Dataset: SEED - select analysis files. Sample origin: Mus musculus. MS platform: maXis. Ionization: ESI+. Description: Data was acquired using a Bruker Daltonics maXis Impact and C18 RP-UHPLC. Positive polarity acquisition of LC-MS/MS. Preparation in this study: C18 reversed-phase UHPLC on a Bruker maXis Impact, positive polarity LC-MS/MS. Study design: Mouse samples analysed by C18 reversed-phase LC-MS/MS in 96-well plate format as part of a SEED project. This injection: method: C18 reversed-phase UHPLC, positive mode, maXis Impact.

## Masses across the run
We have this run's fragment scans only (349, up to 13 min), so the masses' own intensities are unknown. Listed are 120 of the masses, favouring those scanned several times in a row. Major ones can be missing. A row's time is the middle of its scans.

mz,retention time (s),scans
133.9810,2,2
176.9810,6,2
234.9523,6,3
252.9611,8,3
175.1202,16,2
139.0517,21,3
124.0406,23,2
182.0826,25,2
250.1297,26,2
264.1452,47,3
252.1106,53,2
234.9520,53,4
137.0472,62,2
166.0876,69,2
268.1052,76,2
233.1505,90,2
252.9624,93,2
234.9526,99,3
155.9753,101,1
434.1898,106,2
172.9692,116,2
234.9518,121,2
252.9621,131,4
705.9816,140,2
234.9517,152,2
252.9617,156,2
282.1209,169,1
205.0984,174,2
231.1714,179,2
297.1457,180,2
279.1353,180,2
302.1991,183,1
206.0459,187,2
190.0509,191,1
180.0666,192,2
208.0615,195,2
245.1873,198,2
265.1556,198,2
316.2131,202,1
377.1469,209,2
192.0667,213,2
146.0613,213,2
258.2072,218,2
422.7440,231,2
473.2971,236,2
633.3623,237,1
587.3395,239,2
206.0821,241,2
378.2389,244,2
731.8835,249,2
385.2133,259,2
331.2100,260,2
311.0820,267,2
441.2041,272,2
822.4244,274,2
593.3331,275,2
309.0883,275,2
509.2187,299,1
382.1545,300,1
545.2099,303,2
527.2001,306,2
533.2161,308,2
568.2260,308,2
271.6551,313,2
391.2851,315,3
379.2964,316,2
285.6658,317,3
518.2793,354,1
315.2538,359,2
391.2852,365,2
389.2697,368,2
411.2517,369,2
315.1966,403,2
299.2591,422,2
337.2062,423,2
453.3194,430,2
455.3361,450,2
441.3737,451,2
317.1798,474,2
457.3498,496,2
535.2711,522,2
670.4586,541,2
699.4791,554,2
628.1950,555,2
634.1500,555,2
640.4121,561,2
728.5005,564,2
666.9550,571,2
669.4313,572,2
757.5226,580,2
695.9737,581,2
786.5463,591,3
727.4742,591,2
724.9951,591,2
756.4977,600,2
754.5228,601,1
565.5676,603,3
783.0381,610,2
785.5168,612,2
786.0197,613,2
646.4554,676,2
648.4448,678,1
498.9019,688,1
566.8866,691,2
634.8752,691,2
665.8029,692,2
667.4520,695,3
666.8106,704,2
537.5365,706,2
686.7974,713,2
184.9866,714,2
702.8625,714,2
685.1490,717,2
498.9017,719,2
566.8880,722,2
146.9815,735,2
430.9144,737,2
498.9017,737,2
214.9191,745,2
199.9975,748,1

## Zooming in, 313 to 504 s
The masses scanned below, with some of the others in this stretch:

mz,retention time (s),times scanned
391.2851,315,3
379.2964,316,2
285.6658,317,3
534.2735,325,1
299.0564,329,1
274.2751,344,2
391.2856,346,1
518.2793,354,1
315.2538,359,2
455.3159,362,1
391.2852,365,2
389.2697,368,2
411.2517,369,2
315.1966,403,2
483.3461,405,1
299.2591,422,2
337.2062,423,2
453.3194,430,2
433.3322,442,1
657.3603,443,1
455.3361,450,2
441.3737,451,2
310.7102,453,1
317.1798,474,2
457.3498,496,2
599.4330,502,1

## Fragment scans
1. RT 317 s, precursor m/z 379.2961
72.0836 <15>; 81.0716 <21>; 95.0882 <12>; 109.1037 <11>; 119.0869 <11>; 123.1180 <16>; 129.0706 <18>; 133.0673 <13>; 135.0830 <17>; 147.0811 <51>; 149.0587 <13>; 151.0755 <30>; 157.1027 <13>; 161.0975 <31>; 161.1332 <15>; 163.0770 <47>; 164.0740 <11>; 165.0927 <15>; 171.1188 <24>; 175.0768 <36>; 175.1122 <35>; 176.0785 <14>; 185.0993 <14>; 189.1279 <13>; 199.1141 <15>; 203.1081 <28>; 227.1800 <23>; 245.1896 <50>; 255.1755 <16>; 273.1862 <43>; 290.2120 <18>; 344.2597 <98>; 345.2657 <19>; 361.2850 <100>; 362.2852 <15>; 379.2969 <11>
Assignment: C22H39N2O3+; most likely C22H38N2O3 as [M+H]+. No structure assigned.
Fragment ions: 81.0716 C6H9+; 119.0869 C9H11+; 123.1180 C9H15+; 129.0706 C10H9+; 133.0673 C9H9O+; 135.0830 C9H11O+; 147.0811 C10H11O+; 151.0755 C9H11O2+; 157.1027 C12H13+; 161.0975 C11H13O+; 161.1332 C12H17+; 163.0770 C10H11O2+; 165.0927 C10H13O2+; 171.1188 C13H15+; 175.0768 C11H11O2+; 175.1122 C12H15O+; 185.0993 C13H13O+; 189.1279 C13H17O+ loss of C9H22N2O2; 199.1141 C14H15O+; 203.1081 C13H15O2+; 245.1896 C12H25N2O3+ loss of C10H14; 290.2120 C18H28NO2+ loss of C4H11NO; 344.2597 C22H34NO2+ loss of H2O + NH3; 361.2850 C22H37N2O2+ loss of H2O; 379.2969 C22H39N2O3+ precursor

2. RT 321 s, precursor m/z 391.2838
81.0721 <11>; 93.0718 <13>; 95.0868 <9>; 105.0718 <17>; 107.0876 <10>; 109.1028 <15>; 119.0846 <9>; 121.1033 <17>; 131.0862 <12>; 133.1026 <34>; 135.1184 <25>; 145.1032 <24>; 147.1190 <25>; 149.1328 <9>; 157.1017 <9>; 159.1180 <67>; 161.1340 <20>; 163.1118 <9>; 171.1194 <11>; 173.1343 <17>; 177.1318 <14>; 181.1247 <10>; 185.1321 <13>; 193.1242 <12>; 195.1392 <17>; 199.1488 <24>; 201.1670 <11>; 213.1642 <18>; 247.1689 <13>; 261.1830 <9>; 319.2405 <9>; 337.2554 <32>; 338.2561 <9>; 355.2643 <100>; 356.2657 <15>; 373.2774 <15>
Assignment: C24H39O4+; most likely C24H38O4 as [M+H]+. No structure assigned. Class: Steroids and steroid derivatives.
Fragment ions: 93.0718 C7H9+; 95.0868 C7H11+; 105.0718 C8H9+; 107.0876 C8H11+; 109.1028 C8H13+; 121.1033 C9H13+; 131.0862 C10H11+; 133.1026 C10H13+; 135.1184 C10H15+; 145.1032 C11H13+; 147.1190 C11H15+; 149.1328 C11H17+; 157.1017 C12H13+; 159.1180 C12H15+; 161.1340 C12H17+; 163.1118 C11H15O+; 171.1194 C13H15+; 173.1343 C13H17+; 181.1247 C11H17O2+; 193.1242 C12H17O2+ loss of C12H22O2; 195.1392 C12H19O2+ loss of C12H20O2; 199.1488 C15H19+ loss of C9H20O4; 201.1670 C15H21+ loss of C9H18O4; 213.1642 C16H21+ loss of C8H18O4; 337.2554 C24H33O+ loss of 3 H2O; 355.2643 C24H35O2+ loss of 2 H2O; 373.2774 C24H37O3+ loss of H2O
Chance of each structure: CC(CCC(=O)O)C1CCC2C3CC(=O)C4CC(O)CCC4(C)C3CCC12C as [M+H]+, p=16%; 3beta,7beta-Dihydroxychol-5-en-24-oic Acid, CC(CCC(=O)O)C1CCC2C3C(O)C=C4CC(O)CCC4(C)C3CCC12C as [M+H]+, p=6%; Muricholic acid, CC(CCC(=O)O)C1CCC2C3C(O)C(O)C4CC(O)CCC4(C)C3CCC12C as [M+H-H2O]+, p=4%; 12alpha-hydroxy-3-oxo-5beta-cholan-24-oate, CC(CCC(=O)O)C1CCC2C3CCC4CC(=O)CCC4(C)C3CC(O)C12C as [M+H]+, p=4%; other, p=70%

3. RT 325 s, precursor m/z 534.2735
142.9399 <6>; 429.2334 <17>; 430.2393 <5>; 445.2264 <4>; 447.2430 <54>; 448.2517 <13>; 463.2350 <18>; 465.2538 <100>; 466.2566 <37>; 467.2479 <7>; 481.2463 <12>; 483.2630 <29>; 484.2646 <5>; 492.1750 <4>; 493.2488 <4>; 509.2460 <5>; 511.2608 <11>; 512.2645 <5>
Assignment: Ranked ion formulas (unconfirmed): C28H40NO9+, score 0.13. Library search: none.

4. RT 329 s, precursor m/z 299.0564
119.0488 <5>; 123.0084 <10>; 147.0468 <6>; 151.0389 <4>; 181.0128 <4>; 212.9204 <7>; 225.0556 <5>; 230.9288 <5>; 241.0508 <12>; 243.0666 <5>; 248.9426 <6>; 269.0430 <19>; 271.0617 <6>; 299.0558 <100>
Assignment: The ion is C16H11O6+.
Fragment ions: 119.0488 C8H7O+ loss of C8H4O5; 151.0389 C8H7O3+ loss of C8H4O3; 225.0556 C14H9O3+ loss of C2H2O3; 241.0508 C14H9O4+ loss of C2H2O2; 243.0666 C14H11O4+ loss of C2O2; 271.0617 C15H11O5+ loss of CO; 299.0558 C16H11O6+ precursor

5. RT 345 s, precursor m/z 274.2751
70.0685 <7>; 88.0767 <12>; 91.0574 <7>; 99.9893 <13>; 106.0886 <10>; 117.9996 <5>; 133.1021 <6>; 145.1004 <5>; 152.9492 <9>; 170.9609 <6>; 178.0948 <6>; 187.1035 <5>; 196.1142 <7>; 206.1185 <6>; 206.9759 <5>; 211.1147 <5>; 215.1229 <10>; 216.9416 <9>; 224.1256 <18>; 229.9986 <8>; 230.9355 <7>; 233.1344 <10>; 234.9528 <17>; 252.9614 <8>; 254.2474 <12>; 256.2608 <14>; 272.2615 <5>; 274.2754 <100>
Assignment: Tentative composition C16H36NO2+.

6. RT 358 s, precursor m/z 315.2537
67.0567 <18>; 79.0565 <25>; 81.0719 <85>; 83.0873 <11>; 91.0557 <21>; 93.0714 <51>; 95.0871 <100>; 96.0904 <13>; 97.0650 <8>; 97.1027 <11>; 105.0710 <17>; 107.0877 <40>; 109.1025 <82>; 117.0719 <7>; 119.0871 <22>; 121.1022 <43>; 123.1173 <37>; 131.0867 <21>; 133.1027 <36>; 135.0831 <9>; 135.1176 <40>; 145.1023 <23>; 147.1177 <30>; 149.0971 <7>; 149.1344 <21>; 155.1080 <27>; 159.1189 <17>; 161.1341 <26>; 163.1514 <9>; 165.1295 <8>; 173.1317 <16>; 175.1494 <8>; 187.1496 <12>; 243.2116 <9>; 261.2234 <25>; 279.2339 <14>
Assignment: C18H35O4+; most likely C18H34O4 as [M+H]+. No structure assigned.
Fragment ions: 81.0719 C6H9+; 83.0873 C6H11+; 91.0557 C7H7+; 93.0714 C7H9+; 95.0871 C7H11+; 97.0650 C6H9O+; 97.1027 C7H13+; 105.0710 C8H9+; 107.0877 C8H11+; 109.1025 C8H13+; 117.0719 C9H9+; 119.0871 C9H11+; 121.1022 C9H13+; 123.1173 C9H15+ loss of C9H20O4; 131.0867 C10H11+; 133.1027 C10H13+; 135.1176 C10H15+; 145.1023 C11H13+; 147.1177 C11H15+; 149.0971 C10H13O+; 149.1344 C11H17+; 155.1080 C9H15O2+ loss of C9H20O2; 159.1189 C12H15+; 161.1341 C12H17+; 165.1295 C11H17O+; 243.2116 C18H27+; 261.2234 C18H29O+ loss of 3 H2O; 279.2339 C18H31O2+ loss of 2 H2O
Chance of each structure for C18H34O4 [M+H]+: 18-hydroxy-(9,10)-epoxy-octadecanoate, O=C(O)CCCCCCCC1OC1CCCCCCCCO, p=11%; other, p=89%

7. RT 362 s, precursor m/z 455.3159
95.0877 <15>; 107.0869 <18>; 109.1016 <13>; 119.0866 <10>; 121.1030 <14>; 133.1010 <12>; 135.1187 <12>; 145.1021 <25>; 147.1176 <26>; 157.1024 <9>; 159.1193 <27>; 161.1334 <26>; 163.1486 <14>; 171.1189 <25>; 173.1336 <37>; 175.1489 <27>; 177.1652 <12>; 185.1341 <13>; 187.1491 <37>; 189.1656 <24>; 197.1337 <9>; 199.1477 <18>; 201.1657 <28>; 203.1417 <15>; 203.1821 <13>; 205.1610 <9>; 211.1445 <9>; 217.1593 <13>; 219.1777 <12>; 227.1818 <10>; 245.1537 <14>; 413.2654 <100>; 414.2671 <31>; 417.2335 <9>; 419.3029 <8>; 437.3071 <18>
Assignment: Tentative composition C29H43O4+. A better scan would help confirm this.
Fragment ions: 95.0877 C7H11+; 107.0869 C8H11+; 109.1016 C8H13+; 119.0866 C9H11+; 121.1030 C9H13+; 133.1010 C10H13+; 135.1187 C10H15+; 145.1021 C11H13+; 147.1176 C11H15+; 157.1024 C12H13+; 159.1193 C12H15+; 161.1334 C12H17+; 163.1486 C12H19+; 171.1189 C13H15+; 173.1336 C13H17+; 175.1489 C13H19+; 177.1652 C13H21+; 185.1341 C14H17+; 187.1491 C14H19+; 189.1656 C14H21+; 197.1337 C15H17+; 201.1657 C15H21+; 203.1821 C15H23+; 205.1610 C14H21O+; 217.1593 C15H21O+; 219.1777 C15H23O+; 227.1818 C17H23+; 245.1537 C16H21O2+; 437.3071 C29H41O3+ loss of H2O

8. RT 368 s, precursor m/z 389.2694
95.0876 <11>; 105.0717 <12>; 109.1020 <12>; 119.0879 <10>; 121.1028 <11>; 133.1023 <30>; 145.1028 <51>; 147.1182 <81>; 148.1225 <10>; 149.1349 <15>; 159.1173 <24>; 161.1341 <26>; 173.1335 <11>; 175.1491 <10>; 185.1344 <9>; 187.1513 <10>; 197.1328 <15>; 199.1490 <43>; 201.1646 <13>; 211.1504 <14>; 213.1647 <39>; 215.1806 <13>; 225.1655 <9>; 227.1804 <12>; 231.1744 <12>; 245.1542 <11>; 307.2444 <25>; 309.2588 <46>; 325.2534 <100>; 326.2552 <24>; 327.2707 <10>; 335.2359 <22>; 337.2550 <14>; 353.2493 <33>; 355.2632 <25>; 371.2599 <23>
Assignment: The ion is C24H37O4+. Class: Steroids and steroid derivatives.
Fragment ions: 95.0876 C7H11+; 105.0717 C8H9+; 109.1020 C8H13+; 119.0879 C9H11+; 121.1028 C9H13+; 133.1023 C10H13+; 145.1028 C11H13+; 147.1182 C11H15+; 149.1349 C11H17+; 159.1173 C12H15+; 161.1341 C12H17+; 173.1335 C13H17+; 175.1491 C13H19+; 185.1344 C14H17+; 187.1513 C14H19+; 197.1328 C15H17+ loss of C9H20O4; 199.1490 C15H19+ loss of C9H18O4; 201.1646 C15H21+ loss of C9H16O4; 211.1504 C16H19+ loss of C8H18O4; 213.1647 C16H21+ loss of C8H16O4; 215.1806 C16H23+ loss of C8H14O4; 225.1655 C17H21+ loss of C7H16O4; 227.1804 C17H23+ loss of C7H14O4; 231.1744 C16H23O+ loss of C8H14O3; 245.1542 C16H21O2+ loss of C8H16O2; 307.2444 C23H31+; 309.2588 C23H33+ loss of CH4O4; 325.2534 C23H33O+ loss of CH2O2 + H2O; 327.2707 C23H35O+ loss of CH2O3; 353.2493 C24H33O2+ loss of 2 H2O; 371.2599 C24H35O3+ loss of H2O

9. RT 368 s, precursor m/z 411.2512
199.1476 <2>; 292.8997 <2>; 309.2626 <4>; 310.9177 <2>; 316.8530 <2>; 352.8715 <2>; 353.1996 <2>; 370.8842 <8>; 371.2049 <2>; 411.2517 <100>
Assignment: Tentative composition C24H36NaO4+. A better scan would help confirm this.

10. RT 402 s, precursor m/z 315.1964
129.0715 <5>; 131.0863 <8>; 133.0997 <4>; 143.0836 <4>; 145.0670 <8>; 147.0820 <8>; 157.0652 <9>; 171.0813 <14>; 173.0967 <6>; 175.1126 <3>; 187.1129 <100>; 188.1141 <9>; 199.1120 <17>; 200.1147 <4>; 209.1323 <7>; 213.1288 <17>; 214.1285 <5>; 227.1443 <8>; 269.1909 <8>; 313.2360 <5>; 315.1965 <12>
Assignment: [M+H]+ of 1,4a-dimethyl-9-oxo-7-propan-2-yl-3,4,10,10a-tetrahydro-2H-phenanthrene-1-carboxylic acid (C20H26O3); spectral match. OC(=O)C1(C)CCCC2(C)c3ccc(C(C)C)cc3C(=O)CC12. Compound class: Prenol lipids.
Fragment ions: 129.0715 C10H9+ loss of C10H18O3; 131.0863 C10H11+ loss of C10H16O3; 145.0670 C10H9O+ loss of C10H18O2; 147.0820 C10H11O+ loss of C10H16O2; 157.0652 C11H9O+ loss of C9H18O2; 171.0813 C12H11O+ loss of C8H16O2; 173.0967 C12H13O+ loss of C8H14O2; 175.1126 C12H15O+ loss of C8H12O2; 187.1129 C13H15O+ loss of C7H12O2; 199.1120 C14H15O+ loss of C6H12O2; 209.1323 C16H17+ loss of C4H10O3; 213.1288 C15H17O+ loss of C5H10O2; 227.1443 C16H19O+ loss of C4H8O2; 269.1909 C19H25O+ loss of CH2O2; 315.1965 C20H27O3+ precursor

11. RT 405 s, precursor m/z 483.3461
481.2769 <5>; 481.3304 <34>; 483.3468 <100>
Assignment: Tentative composition C29H48NaO4+. Another ion of the same compound would help confirm this.

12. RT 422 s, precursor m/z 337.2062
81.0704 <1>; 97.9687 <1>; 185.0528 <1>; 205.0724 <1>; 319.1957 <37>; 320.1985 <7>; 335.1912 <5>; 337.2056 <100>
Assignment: C19H30ClN2O+; most likely C19H29ClN2O as [M+H]+. No structure assigned. A better scan would help confirm this.
Fragment ions: 319.1957 C19H28ClN2+ loss of H2O; 337.2056 C19H30ClN2O+ precursor
Chance of each structure for C19H29ClN2O [M+H]+: CN1CCN(CC(c2cccc(Cl)c2)C2(O)CCCCC2)CC1, p=37%; other, p=63%

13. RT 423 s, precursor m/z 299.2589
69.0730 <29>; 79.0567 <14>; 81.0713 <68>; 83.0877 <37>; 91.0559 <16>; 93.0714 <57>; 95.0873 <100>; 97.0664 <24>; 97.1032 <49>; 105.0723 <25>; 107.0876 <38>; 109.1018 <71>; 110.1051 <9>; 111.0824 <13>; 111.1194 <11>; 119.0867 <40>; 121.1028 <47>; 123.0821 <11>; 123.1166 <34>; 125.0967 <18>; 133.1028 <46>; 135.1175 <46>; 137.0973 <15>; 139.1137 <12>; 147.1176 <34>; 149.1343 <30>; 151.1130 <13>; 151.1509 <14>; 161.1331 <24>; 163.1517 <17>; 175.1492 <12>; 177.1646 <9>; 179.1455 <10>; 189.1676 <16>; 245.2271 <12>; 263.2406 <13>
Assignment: Tentatively the lipid FA 18:1;O (C18H34O3, [M+H]+).
Fragment ions: 81.0713 C6H9+; 83.0877 C6H11+; 91.0559 C7H7+; 93.0714 C7H9+; 95.0873 C7H11+; 97.0664 C6H9O+; 97.1032 C7H13+; 107.0876 C8H11+; 109.1018 C8H13+ loss of C10H22O3; 111.0824 C7H11O+ loss of C11H24O2; 119.0867 C9H11+; 121.1028 C9H13+; 123.0821 C8H11O+; 123.1166 C9H15+ loss of C9H20O3; 125.0967 C8H13O+ loss of C10H22O2; 133.1028 C10H13+; 135.1175 C10H15+; 137.0973 C9H13O+; 139.1137 C9H15O+ loss of C9H20O2; 147.1176 C11H15+; 149.1343 C11H17+; 151.1130 C10H15O+; 151.1509 C11H19+ loss of C7H16O3; 161.1331 C12H17+; 245.2271 C18H29+ loss of 3 H2O; 263.2406 C18H31O+ loss of 2 H2O

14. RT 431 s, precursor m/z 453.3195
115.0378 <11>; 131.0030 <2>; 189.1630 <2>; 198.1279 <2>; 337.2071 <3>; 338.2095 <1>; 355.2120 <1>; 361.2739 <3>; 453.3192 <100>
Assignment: C24H46NaO6+; most likely C24H46O6 as [M+Na]+. No structure assigned.
Fragment ions: 115.0378 C3H8NaO3+; 355.2120 C17H32NaO6+ loss of C7H14; 453.3192 C24H46NaO6+ precursor

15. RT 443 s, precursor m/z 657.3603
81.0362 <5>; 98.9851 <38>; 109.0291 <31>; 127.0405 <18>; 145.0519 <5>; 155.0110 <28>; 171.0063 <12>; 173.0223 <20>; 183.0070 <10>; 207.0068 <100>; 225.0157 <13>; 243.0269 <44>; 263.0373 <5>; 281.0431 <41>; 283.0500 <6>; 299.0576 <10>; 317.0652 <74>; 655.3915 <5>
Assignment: Ranked ion formulas (unconfirmed): C37H54O8P+, score 0.26. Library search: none.

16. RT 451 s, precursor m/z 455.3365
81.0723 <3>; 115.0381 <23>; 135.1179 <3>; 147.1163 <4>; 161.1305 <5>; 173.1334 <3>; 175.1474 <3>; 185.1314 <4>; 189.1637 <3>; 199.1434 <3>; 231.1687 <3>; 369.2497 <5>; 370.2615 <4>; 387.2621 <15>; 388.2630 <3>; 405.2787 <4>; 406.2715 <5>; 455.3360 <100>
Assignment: C24H48NaO6+; most likely C24H48O6 as [M+Na]+. No structure assigned. A better scan would help confirm this.
Fragment ions: 115.0381 C3H8NaO3+; 135.1179 C10H15+; 173.1334 C13H17+; 455.3360 C24H48NaO6+ precursor

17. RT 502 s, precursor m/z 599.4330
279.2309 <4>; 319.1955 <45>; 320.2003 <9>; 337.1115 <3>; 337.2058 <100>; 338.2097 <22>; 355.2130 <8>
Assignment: Ranked ion formulas (unconfirmed): C37H59O6+, score 0.50. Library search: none.

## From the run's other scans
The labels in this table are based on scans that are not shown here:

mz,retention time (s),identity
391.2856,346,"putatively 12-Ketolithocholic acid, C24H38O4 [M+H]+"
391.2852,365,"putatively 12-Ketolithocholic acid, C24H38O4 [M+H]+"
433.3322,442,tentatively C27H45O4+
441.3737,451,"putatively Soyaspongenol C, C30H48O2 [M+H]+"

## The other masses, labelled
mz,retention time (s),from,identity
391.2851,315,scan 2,probably C24H38O4 [M+H]+
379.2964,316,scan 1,probably C22H38N2O3 [M+H]+
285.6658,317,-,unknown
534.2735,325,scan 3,unknown
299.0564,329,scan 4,C16H11O6+
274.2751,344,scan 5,tentatively C16H36NO2+
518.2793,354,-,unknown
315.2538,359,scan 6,probably C18H34O4 [M+H]+
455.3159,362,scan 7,tentatively C29H43O4+
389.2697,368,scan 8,C24H37O4+
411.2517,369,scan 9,tentatively C24H36NaO4+
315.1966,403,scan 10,"putatively 1,4a-dimethyl-9-oxo-7-propan-2-yl-3,4,10,10a-tetrahydro-2H-phenanthrene-1-carboxylic acid, C20H26O3 [M+H]+"
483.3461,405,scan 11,tentatively C29H48NaO4+
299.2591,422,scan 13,"tentatively FA 18:1;O, C18H34O3 [M+H]+"
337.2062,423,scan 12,probably C19H29ClN2O [M+H]+
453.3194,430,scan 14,probably C24H46O6 [M+Na]+
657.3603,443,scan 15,unknown
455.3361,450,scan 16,probably C24H48O6 [M+Na]+
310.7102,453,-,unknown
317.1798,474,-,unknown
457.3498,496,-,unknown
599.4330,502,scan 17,unknown